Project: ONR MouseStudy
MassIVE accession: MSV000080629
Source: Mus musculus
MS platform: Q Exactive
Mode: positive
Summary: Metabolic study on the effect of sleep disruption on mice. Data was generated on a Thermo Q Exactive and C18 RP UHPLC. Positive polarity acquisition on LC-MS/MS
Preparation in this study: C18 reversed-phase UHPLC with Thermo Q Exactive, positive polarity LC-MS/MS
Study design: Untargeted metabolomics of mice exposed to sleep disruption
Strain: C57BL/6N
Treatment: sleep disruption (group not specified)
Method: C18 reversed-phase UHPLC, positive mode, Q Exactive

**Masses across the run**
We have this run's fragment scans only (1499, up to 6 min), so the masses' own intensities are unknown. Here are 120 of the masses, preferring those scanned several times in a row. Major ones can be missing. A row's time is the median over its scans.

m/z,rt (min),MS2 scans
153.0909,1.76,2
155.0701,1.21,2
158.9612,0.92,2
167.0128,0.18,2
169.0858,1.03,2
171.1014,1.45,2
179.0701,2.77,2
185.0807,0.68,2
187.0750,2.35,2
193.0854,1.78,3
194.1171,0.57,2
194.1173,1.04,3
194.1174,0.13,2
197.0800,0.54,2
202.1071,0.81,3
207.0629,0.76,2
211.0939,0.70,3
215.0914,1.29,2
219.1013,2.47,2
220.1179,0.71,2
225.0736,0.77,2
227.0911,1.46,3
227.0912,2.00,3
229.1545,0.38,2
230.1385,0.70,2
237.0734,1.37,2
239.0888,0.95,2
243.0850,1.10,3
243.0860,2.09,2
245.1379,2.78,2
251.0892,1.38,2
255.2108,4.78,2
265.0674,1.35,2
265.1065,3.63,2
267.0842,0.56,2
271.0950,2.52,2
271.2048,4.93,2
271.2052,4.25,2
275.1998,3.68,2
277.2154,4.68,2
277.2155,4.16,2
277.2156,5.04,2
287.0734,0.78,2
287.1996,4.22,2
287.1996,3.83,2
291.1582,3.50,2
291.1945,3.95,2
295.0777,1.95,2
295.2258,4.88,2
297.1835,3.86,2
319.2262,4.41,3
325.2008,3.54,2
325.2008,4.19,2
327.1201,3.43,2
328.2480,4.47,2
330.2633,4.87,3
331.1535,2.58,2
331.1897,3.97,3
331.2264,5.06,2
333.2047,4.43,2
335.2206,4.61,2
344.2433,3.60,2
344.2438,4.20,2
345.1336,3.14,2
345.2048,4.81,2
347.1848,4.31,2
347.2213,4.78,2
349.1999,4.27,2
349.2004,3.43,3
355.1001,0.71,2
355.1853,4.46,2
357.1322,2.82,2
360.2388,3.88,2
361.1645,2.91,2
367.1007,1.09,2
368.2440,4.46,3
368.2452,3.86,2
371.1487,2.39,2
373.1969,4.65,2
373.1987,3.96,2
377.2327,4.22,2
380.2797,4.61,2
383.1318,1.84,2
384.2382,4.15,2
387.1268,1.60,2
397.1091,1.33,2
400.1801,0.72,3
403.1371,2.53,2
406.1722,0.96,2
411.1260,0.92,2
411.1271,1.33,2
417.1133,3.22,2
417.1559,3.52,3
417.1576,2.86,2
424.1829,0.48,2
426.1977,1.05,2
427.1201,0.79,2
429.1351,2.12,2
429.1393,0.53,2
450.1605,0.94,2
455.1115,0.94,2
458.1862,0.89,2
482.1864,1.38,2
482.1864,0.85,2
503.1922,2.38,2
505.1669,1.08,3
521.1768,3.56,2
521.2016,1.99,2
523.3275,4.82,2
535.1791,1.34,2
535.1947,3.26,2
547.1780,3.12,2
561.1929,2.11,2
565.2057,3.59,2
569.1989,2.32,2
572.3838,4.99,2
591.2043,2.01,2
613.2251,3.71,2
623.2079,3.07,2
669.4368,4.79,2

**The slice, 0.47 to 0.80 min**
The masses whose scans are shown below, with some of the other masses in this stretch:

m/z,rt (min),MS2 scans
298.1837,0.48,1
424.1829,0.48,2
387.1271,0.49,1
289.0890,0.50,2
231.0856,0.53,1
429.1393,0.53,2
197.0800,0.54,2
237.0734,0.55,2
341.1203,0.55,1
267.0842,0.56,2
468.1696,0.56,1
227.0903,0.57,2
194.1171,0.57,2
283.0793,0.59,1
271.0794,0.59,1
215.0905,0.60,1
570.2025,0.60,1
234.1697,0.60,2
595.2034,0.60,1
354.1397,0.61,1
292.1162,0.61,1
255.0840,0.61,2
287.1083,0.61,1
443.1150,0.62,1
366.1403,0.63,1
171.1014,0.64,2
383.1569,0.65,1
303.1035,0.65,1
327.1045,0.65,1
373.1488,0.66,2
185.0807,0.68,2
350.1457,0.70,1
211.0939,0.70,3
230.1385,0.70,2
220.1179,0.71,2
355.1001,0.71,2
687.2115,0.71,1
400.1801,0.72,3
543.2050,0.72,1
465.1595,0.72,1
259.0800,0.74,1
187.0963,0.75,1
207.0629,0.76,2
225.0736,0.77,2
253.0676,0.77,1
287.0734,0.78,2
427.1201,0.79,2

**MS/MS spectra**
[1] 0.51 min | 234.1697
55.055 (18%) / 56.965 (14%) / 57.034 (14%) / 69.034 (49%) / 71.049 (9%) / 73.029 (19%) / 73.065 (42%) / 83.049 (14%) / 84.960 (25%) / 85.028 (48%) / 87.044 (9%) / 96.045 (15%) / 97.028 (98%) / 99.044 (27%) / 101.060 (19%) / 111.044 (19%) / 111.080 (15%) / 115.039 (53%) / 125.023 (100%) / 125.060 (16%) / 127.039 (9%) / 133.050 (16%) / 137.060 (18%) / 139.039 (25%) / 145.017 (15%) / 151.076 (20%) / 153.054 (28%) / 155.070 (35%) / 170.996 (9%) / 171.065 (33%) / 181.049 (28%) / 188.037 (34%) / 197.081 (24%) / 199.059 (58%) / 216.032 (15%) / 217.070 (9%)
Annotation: C11H24NO4+; most likely C11H20O4 as [M+NH4]+. No structure assigned.
Fragment ions:
55.055 C4H7+
57.034 C3H5O+
69.034 C4H5O+
71.049 C4H7O+
73.029 C3H5O2+
73.065 C4H9O+
83.049 C5H7O+
85.028 C4H5O2+
87.044 C4H7O2+
97.028 C5H5O2+
99.044 C5H7O2+
101.060 C5H9O2+
111.044 C6H7O2+
111.080 C7H11O+
115.039 C5H7O3+
125.060 C7H9O2+
127.039 C6H7O3+
133.050 C5H9O4+

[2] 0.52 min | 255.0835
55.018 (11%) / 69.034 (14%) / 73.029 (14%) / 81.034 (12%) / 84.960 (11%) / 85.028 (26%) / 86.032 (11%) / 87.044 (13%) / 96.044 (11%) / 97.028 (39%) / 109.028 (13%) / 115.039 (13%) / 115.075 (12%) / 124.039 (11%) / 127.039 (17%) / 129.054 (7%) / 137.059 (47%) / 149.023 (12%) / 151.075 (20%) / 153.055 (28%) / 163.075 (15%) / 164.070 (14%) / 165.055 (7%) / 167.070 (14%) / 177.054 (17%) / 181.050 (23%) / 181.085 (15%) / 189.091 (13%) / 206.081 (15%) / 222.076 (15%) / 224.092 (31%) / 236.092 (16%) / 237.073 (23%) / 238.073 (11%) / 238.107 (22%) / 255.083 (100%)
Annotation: Tentative composition C10H16NaO6+.
Fragment ions:
55.018 C3H3O+
69.034 C4H5O+
73.029 C3H5O2+
81.034 C5H5O+
85.028 C4H5O2+
87.044 C4H7O2+
97.028 C5H5O2+
109.028 C6H5O2+
115.039 C5H7O3+
115.075 C6H11O2+
127.039 C6H7O3+
129.054 C6H9O3+
149.023 C8H5O3+
151.075 C9H11O2+
153.055 C8H9O3+
163.075 C10H11O2+
165.055 C9H9O3+
167.070 C9H11O3+
177.054 C10H9O3+
181.050 C9H9O4+
181.085 C10H13O3+
237.073 C10H14NaO5+ loss of H2O
255.083 C10H16NaO6+ (precursor)

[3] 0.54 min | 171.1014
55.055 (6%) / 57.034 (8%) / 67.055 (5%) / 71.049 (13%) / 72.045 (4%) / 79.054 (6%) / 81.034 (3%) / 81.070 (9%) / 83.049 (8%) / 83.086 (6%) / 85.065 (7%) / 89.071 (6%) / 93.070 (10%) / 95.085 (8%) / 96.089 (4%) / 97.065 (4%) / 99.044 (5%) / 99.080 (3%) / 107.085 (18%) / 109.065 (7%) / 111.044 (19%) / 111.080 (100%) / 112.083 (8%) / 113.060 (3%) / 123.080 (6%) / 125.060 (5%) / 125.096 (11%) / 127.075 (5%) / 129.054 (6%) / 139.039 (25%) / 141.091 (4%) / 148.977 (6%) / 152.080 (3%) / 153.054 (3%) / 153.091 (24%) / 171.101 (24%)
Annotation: The ion is C9H15O3+.
Fragment ions:
55.055 C4H7+
57.034 C3H5O+
67.055 C5H7+
71.049 C4H7O+
79.054 C6H7+ loss of C3H8O3
81.070 C6H9+ loss of C3H6O3
83.049 C5H7O+ loss of C4H8O2
83.086 C6H11+ loss of C3H4O3
85.065 C5H9O+ loss of C4H6O2
93.070 C7H9+ loss of C2H6O3
95.085 C7H11+ loss of C2H4O3
99.044 C5H7O2+ loss of C4H8O
107.085 C8H11+ loss of CH2O2 + H2O
109.065 C7H9O+ loss of C2H6O2
111.044 C6H7O2+ loss of C3H8O
111.080 C7H11O+ loss of C2H4O2
123.080 C8H11O+ loss of CH4O2
125.060 C7H9O2+ loss of C2H6O
125.096 C8H13O+ loss of CH2O2
127.075 C7H11O2+ loss of C2H4O
129.054 C6H9O3+ loss of C3H6
153.091 C9H13O2+ loss of H2O
171.101 C9H15O3+ (precursor)

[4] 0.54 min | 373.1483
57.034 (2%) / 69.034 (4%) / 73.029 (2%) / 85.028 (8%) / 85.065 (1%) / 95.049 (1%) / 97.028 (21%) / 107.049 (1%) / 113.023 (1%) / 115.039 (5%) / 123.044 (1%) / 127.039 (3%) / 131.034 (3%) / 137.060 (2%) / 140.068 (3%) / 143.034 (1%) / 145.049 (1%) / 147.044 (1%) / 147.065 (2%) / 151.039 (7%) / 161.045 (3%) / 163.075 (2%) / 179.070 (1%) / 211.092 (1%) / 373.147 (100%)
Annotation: Tentative composition C17H25O9+.
Fragment ions:
57.034 C3H5O+
69.034 C4H5O+
73.029 C3H5O2+
85.028 C4H5O2+
97.028 C5H5O2+
107.049 C7H7O+
113.023 C5H5O3+
115.039 C5H7O3+
127.039 C6H7O3+
131.034 C5H7O4+
143.034 C6H7O4+
147.044 C9H7O2+
147.065 C6H11O4+
151.039 C8H7O3+
161.045 C6H9O5+
163.075 C10H11O2+
373.147 C17H25O9+ (precursor)

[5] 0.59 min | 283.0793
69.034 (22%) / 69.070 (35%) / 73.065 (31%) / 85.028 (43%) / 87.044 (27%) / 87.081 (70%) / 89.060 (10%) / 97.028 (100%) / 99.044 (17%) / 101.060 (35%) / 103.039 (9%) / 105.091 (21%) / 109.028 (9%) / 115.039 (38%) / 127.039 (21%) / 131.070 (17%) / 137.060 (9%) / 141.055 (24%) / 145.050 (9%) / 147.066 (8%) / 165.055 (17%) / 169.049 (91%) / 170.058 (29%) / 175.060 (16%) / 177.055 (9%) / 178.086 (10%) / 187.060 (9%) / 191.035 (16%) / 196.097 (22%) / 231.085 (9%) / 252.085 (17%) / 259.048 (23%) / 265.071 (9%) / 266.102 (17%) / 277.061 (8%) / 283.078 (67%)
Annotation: Formula candidates: C13H15O7+, score 0.77. If right, neutral C13H14O7, [M+H]+. If C13H15O7+: fragments: 265.071 C13H13O6+, 191.035 C10H7O4+, 187.060 C8H11O5+, 177.055 C10H9O3+, 175.060 C7H11O5+, 169.049 C8H9O4+, 165.055 C9H9O3+, 147.066 C6H11O4+, 145.050 C6H9O4+, 141.055 C7H9O3+, 131.070 C6H11O3+, 127.039 C6H7O3+, 115.039 C5H7O3+, 109.028 C6H5O2+, 103.039 C4H7O3+, 101.060 C5H9O2+, 99.044 C5H7O2+, 97.028 C5H5O2+, 89.060 C4H9O2+, 87.081 C5H11O+, 87.044 C4H7O2+, 85.028 C4H5O2+, 73.065 C4H9O+, 69.070 C5H9+, 69.034 C4H5O+.

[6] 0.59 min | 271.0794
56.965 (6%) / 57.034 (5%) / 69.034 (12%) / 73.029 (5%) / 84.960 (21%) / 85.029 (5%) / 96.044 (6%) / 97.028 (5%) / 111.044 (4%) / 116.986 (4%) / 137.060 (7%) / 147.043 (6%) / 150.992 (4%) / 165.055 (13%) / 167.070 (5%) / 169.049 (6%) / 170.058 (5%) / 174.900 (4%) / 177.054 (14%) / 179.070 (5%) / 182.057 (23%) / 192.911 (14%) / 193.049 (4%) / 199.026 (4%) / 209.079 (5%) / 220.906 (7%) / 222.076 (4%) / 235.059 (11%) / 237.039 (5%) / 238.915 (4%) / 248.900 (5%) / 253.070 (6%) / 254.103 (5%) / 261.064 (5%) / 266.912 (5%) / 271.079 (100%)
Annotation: Losses from the precursor: H2O to 253.070, 2 H2O to 235.059. Fragments with one fitting formula: 111.044 C6H7O2+, 96.044 C5H6NO+, 85.029 C4H5O2+, 73.029 C3H5O2+, 69.034 C4H5O+, 57.034 C3H5O+.

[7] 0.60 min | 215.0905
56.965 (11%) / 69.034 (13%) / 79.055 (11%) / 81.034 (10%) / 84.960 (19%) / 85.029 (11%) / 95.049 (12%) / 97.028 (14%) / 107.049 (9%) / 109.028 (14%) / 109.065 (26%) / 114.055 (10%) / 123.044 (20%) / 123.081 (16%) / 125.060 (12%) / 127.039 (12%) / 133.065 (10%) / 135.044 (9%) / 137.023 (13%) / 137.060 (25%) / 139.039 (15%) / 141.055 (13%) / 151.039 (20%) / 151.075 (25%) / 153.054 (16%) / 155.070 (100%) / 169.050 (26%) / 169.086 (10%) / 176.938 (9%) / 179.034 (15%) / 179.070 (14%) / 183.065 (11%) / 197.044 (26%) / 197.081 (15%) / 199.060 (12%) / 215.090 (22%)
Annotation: C10H15O5+; most likely C10H14O5 as [M+H]+. No structure assigned.
Fragment ions:
69.034 C4H5O+
79.055 C6H7+
81.034 C5H5O+
85.029 C4H5O2+
95.049 C6H7O+
97.028 C5H5O2+
107.049 C7H7O+
109.028 C6H5O2+
109.065 C7H9O+
123.044 C7H7O2+ loss of C3H8O3
123.081 C8H11O+ loss of C2H4O4
125.060 C7H9O2+ loss of C3H6O3
127.039 C6H7O3+ loss of C4H8O2
133.065 C9H9O+
135.044 C8H7O2+
137.023 C7H5O3+
139.039 C7H7O3+ loss of C3H8O2
141.055 C7H9O3+ loss of C3H6O2
151.039 C8H7O3+
151.075 C9H11O2+ loss of CH2O2 + H2O
153.054 C8H9O3+ loss of C2H6O2
155.070 C8H11O3+ loss of C2H4O2
169.050 C8H9O4+ loss of C2H6O
169.086 C9H13O3+ loss of CH2O2
179.070 C10H11O3+ loss of 2 H2O
183.065 C9H11O4+ loss of CH4O
197.081 C10H13O4+ loss of H2O
199.060 C9H11O5+ loss of CH4
215.090 C10H15O5+ (precursor)

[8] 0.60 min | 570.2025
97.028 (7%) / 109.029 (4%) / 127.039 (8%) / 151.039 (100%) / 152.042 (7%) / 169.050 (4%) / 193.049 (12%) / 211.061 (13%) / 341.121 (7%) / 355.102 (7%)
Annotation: Tentatively CC=C1C(OC2OC(COC3OC(CO)C(O)C(O)C3O)C(O)C(O)C2O)OC=C(C(=O)O)C1CC(=O)O or a related isomer (C22H32O16, [M+NH4]+). Likely class: Prenol lipids.
Fragment ions:
97.028 C5H5O2+
109.029 C6H5O2+
127.039 C6H7O3+
151.039 C8H7O3+
193.049 C10H9O4+
211.061 C10H11O5+
341.121 C16H21O8+
Chance of each structure for C22H32O16 [M+NH4]+:
CC=C1C(OC2OC(COC3OC(CO)C(O)C(O)C3O)C(O)C(O)C2O)OC=C(C(=O)O)C1CC(=O)O 12%
CC=C1C(OC2OC(CO)C(OC3OC(CO)C(O)C(O)C3O)C(O)C2O)OC=C(C(=O)O)C1CC(=O)O 8%
none of these 80%

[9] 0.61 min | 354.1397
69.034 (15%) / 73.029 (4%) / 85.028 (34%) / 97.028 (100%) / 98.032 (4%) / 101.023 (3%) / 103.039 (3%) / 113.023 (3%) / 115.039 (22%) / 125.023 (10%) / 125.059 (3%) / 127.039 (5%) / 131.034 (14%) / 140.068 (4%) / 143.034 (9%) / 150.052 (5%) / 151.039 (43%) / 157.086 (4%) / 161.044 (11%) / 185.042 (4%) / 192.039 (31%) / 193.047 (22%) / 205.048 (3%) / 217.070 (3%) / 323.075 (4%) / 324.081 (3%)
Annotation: Fragments with one fitting formula: 115.039 C5H7O3+, 97.028 C5H5O2+, 85.028 C4H5O2+, 69.034 C4H5O+.

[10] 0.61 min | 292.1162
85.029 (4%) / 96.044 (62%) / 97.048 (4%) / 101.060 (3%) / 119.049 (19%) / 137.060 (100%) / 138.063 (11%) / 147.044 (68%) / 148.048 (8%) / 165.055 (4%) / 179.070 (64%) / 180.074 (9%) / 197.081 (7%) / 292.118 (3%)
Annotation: Tentative composition C15H18NO5+.
Fragment ions:
96.044 C5H6NO+
119.049 C8H7O+
147.044 C9H7O2+
165.055 C9H9O3+
179.070 C10H11O3+
197.081 C10H13O4+ loss of C5H5NO
292.118 C15H18NO5+ (precursor)

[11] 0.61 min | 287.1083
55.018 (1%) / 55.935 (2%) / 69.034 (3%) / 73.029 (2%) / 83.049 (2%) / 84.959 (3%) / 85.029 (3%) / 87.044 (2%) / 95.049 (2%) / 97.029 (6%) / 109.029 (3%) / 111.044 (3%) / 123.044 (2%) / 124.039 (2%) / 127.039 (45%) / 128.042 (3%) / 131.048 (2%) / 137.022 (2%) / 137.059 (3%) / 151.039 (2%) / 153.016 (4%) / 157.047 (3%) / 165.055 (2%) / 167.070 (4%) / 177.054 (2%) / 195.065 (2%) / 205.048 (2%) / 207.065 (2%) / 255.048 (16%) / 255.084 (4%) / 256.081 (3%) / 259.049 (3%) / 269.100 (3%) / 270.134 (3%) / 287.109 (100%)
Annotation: Fragments with one fitting formula: 123.044 C7H7O2+, 111.044 C6H7O2+, 109.029 C6H5O2+, 97.029 C5H5O2+, 85.029 C4H5O2+, 73.029 C3H5O2+, 69.034 C4H5O+.

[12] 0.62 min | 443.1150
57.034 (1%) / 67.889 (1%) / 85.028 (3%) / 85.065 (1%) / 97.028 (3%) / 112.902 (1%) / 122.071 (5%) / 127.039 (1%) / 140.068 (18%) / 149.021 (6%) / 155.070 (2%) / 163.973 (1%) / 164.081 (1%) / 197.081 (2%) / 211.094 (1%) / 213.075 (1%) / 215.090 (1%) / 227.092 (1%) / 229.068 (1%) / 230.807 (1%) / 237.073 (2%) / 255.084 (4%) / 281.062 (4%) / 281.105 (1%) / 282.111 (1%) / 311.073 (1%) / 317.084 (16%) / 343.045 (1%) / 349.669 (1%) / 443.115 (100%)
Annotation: The ion is C17H24NaO12+.
Fragment ions:
57.034 C3H5O+
85.028 C4H5O2+
85.065 C5H9O+
97.028 C5H5O2+
127.039 C6H7O3+
149.021 C6H6NaO3+
155.070 C8H11O3+
197.081 C10H13O4+
211.094 C9H16NaO4+
213.075 C10H13O5+
215.090 C8H16NaO5+
227.092 C11H15O5+
229.068 C8H14NaO6+
237.073 C10H14NaO5+
255.084 C10H16NaO6+
281.062 C11H14NaO7+
311.073 C12H16NaO8+
317.084 C11H18NaO9+
443.115 C17H24NaO12+ (precursor)

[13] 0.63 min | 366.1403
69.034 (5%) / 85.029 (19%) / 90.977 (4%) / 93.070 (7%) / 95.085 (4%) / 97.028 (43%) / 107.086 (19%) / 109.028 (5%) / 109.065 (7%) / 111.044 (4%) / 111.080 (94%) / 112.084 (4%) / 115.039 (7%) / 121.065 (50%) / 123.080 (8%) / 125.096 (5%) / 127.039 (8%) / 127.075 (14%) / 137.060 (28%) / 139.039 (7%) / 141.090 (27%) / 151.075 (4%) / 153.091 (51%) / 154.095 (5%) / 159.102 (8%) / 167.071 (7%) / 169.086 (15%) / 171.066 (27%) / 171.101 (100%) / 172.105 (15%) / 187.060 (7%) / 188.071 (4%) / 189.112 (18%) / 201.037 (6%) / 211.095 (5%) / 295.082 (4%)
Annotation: Fragments with one fitting formula: 159.102 C8H15O3+, 139.039 C7H7O3+, 127.075 C7H11O2+, 127.039 C6H7O3+, 123.080 C8H11O+, 115.039 C5H7O3+, 111.080 C7H11O+, 109.065 C7H9O+, 107.086 C8H11+, 97.028 C5H5O2+, 93.070 C7H9+, 85.029 C4H5O2+, 69.034 C4H5O+. Formula candidates: C14H24NO10+, score 0.40.

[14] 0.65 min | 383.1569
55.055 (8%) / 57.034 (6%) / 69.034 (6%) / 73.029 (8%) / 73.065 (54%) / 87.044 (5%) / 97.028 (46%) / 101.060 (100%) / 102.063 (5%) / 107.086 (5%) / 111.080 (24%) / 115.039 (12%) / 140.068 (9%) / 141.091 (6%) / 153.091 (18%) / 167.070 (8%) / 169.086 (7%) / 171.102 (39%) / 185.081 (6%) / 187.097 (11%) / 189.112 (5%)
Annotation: Fragments with one fitting formula: 171.102 C9H15O3+, 141.091 C8H13O2+, 115.039 C5H7O3+, 111.080 C7H11O+, 107.086 C8H11+, 101.060 C5H9O2+, 97.028 C5H5O2+, 73.065 C4H9O+, 73.029 C3H5O2+, 69.034 C4H5O+, 57.034 C3H5O+, 55.055 C4H7+.

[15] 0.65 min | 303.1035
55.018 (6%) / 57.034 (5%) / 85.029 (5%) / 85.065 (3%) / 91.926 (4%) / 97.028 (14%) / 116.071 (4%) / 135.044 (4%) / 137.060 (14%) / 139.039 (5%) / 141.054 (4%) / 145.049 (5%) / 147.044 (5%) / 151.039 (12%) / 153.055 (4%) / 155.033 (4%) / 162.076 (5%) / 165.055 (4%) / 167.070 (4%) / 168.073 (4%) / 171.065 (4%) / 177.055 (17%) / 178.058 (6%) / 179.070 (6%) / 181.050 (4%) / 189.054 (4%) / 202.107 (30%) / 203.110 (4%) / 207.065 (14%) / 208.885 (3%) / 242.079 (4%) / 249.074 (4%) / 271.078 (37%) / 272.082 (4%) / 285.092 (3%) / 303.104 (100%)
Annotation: Losses from the precursor: CH4O to 271.078. Fragments with one fitting formula: 153.055 C8H9O3+, 97.028 C5H5O2+, 85.029 C4H5O2+, 57.034 C3H5O+, 55.018 C3H3O+.

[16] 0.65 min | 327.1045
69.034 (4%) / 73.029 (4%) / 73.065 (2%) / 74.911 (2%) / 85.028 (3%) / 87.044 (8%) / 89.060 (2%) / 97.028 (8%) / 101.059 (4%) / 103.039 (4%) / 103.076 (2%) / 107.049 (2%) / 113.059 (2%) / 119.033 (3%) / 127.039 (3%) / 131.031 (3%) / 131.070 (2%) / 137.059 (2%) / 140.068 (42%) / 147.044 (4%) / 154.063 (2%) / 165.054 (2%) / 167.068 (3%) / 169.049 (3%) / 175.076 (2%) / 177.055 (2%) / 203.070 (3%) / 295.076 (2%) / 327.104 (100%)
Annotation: Tentative composition C13H20NaO8+. This ion alone may not settle the call.

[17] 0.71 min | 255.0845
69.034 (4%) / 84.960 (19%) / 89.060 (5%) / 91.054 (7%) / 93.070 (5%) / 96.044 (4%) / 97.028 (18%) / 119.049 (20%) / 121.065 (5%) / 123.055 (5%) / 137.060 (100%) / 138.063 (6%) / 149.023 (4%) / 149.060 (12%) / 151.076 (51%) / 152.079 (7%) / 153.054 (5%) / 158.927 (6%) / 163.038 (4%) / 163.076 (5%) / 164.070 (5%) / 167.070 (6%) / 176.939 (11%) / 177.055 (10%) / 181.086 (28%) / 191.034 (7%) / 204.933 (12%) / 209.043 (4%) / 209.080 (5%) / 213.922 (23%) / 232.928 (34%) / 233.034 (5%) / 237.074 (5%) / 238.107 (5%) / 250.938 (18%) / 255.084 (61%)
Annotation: Tentative composition C10H16NaO6+. This ion alone may not settle the call.
Fragment ions:
69.034 C4H5O+
89.060 C4H9O2+
91.054 C7H7+
93.070 C7H9+
97.028 C5H5O2+
119.049 C8H7O+
149.060 C9H9O2+
151.076 C9H11O2+
153.054 C8H9O3+
163.038 C9H7O3+
163.076 C10H11O2+
167.070 C9H11O3+
177.055 C10H9O3+
181.086 C10H13O3+
237.074 C10H14NaO5+ loss of H2O
255.084 C10H16NaO6+ (precursor)

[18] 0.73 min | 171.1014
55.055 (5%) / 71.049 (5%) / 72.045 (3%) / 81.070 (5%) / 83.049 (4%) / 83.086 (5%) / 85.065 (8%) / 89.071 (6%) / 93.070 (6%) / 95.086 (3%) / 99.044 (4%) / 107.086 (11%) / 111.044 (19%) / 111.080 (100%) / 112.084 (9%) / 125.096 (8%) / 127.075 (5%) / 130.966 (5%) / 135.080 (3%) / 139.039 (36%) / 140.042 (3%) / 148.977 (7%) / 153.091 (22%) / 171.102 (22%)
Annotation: C9H15O3+; most likely C9H14O3 as [M+H]+. No structure assigned.
Fragment ions:
55.055 C4H7+
71.049 C4H7O+
81.070 C6H9+ loss of C3H6O3
83.049 C5H7O+ loss of C4H8O2
83.086 C6H11+ loss of C3H4O3
85.065 C5H9O+ loss of C4H6O2
93.070 C7H9+ loss of C2H6O3
107.086 C8H11+ loss of CH2O2 + H2O
111.044 C6H7O2+ loss of C3H8O
111.080 C7H11O+ loss of C2H4O2
125.096 C8H13O+ loss of CH2O2
127.075 C7H11O2+ loss of C2H4O
153.091 C9H13O2+ loss of H2O
171.102 C9H15O3+ (precursor)

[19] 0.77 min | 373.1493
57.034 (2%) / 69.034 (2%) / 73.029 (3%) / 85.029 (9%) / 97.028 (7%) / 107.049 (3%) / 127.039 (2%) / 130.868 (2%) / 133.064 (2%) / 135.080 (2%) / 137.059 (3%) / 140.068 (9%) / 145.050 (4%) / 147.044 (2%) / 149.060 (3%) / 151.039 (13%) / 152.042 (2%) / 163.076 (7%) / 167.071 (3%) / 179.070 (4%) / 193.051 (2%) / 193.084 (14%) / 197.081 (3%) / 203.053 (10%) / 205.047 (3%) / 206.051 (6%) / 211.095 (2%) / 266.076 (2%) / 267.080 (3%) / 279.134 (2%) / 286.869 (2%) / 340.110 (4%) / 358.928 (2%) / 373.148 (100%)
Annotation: Tentative composition C17H25O9+.
Fragment ions:
57.034 C3H5O+
69.034 C4H5O+
73.029 C3H5O2+
85.029 C4H5O2+
97.028 C5H5O2+
107.049 C7H7O+
127.039 C6H7O3+
133.064 C9H9O+
135.080 C9H11O+
145.050 C6H9O4+
147.044 C9H7O2+
149.060 C9H9O2+
151.039 C8H7O3+
163.076 C10H11O2+
167.071 C9H11O3+
179.070 C10H11O3+
197.081 C10H13O4+
373.148 C17H25O9+ (precursor)
Chance of each structure for C17H24O9 [M+H]+:
Syringin, COc1cc(C=CCO)cc(OC)c1OC1OC(CO)C(O)C(O)C1O 21%
CC(=O)C1=COC(OC2OC(CO)C(O)C(O)C2O)C2C(CO)=CCC12 5%
none of these 74%

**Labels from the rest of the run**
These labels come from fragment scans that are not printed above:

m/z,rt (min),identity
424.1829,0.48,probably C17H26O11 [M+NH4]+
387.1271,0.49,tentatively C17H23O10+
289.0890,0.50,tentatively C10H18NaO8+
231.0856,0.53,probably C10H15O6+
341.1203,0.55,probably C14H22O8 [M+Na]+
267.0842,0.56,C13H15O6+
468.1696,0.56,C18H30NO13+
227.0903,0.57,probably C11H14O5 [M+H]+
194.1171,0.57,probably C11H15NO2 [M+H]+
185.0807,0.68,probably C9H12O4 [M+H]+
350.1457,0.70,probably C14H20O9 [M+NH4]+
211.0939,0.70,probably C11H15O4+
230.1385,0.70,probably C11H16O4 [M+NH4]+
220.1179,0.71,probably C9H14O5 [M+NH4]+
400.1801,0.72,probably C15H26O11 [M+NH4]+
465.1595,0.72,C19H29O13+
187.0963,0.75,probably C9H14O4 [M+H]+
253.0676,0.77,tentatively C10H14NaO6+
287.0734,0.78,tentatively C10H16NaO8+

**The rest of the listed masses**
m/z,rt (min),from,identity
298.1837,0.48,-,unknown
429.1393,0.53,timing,probably [M+Na]+ of the molecule that gives 424.1829 (C17H26O11)
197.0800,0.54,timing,probably [M+H-H2O]+ of the molecule that gives 215.0905 (C10H14O5)
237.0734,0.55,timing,probably [M+Na]+ of the molecule that gives 215.0905 (C10H14O5)
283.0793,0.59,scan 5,unknown
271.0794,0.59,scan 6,unknown
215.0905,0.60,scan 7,probably C10H14O5 [M+H]+
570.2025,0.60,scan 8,"tentatively CC=C1C(OC2OC(COC3OC(CO)C(O)C(O)C3O)C(O)C(O)C2O)OC=C(C(=O)O)C1CC(=O)O or an isomer, C22H32O16 [M+NH4]+"
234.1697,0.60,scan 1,probably C11H20O4 [M+NH4]+
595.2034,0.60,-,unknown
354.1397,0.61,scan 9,unknown
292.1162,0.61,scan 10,tentatively C15H18NO5+
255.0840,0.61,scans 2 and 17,tentatively C10H16NaO6+
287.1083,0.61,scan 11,unknown
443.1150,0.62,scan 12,C17H24NaO12+
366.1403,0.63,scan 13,unknown
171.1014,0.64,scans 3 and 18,probably C9H14O3 [M+H]+
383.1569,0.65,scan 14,unknown
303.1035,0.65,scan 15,unknown
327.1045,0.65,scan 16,tentatively C13H20NaO8+
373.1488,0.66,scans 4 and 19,tentatively C17H25O9+
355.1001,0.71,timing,probably [M+Na]+ of the molecule that gives 350.1457 (C14H20O9)
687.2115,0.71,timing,probably [2M+Na]+ of the molecule that gives 350.1457 (C14H20O9)
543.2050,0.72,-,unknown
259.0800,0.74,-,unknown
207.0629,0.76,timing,probably [M+Na]+ of the molecule that gives 185.0807 (C9H12O4)
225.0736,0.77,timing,probably [M+Na]+ of the molecule that gives 220.1179 (C9H14O5)
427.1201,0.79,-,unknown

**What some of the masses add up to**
- At 0.48 min, 2 masses probably come from one molecule, C17H26O11: 424.1829 [M+NH4]+ and 429.1393 [M+Na]+.
- At 0.60 min, 3 masses probably come from one molecule, C10H14O5: 215.0905 [M+H]+, 237.0734 [M+Na]+ and 197.0800 [M+H-H2O]+.
- At 0.68 min, 2 masses probably come from one molecule, C9H12O4: 185.0807 [M+H]+ and 207.0629 [M+Na]+.
- At 0.70 min, 3 masses probably come from one molecule, C14H20O9: 350.1457 [M+NH4]+, 355.1001 [M+Na]+ and 687.2115 [2M+Na]+.
- At 0.71 min, 2 masses probably come from one molecule, C9H14O5: 220.1179 [M+NH4]+ and 225.0736 [M+Na]+.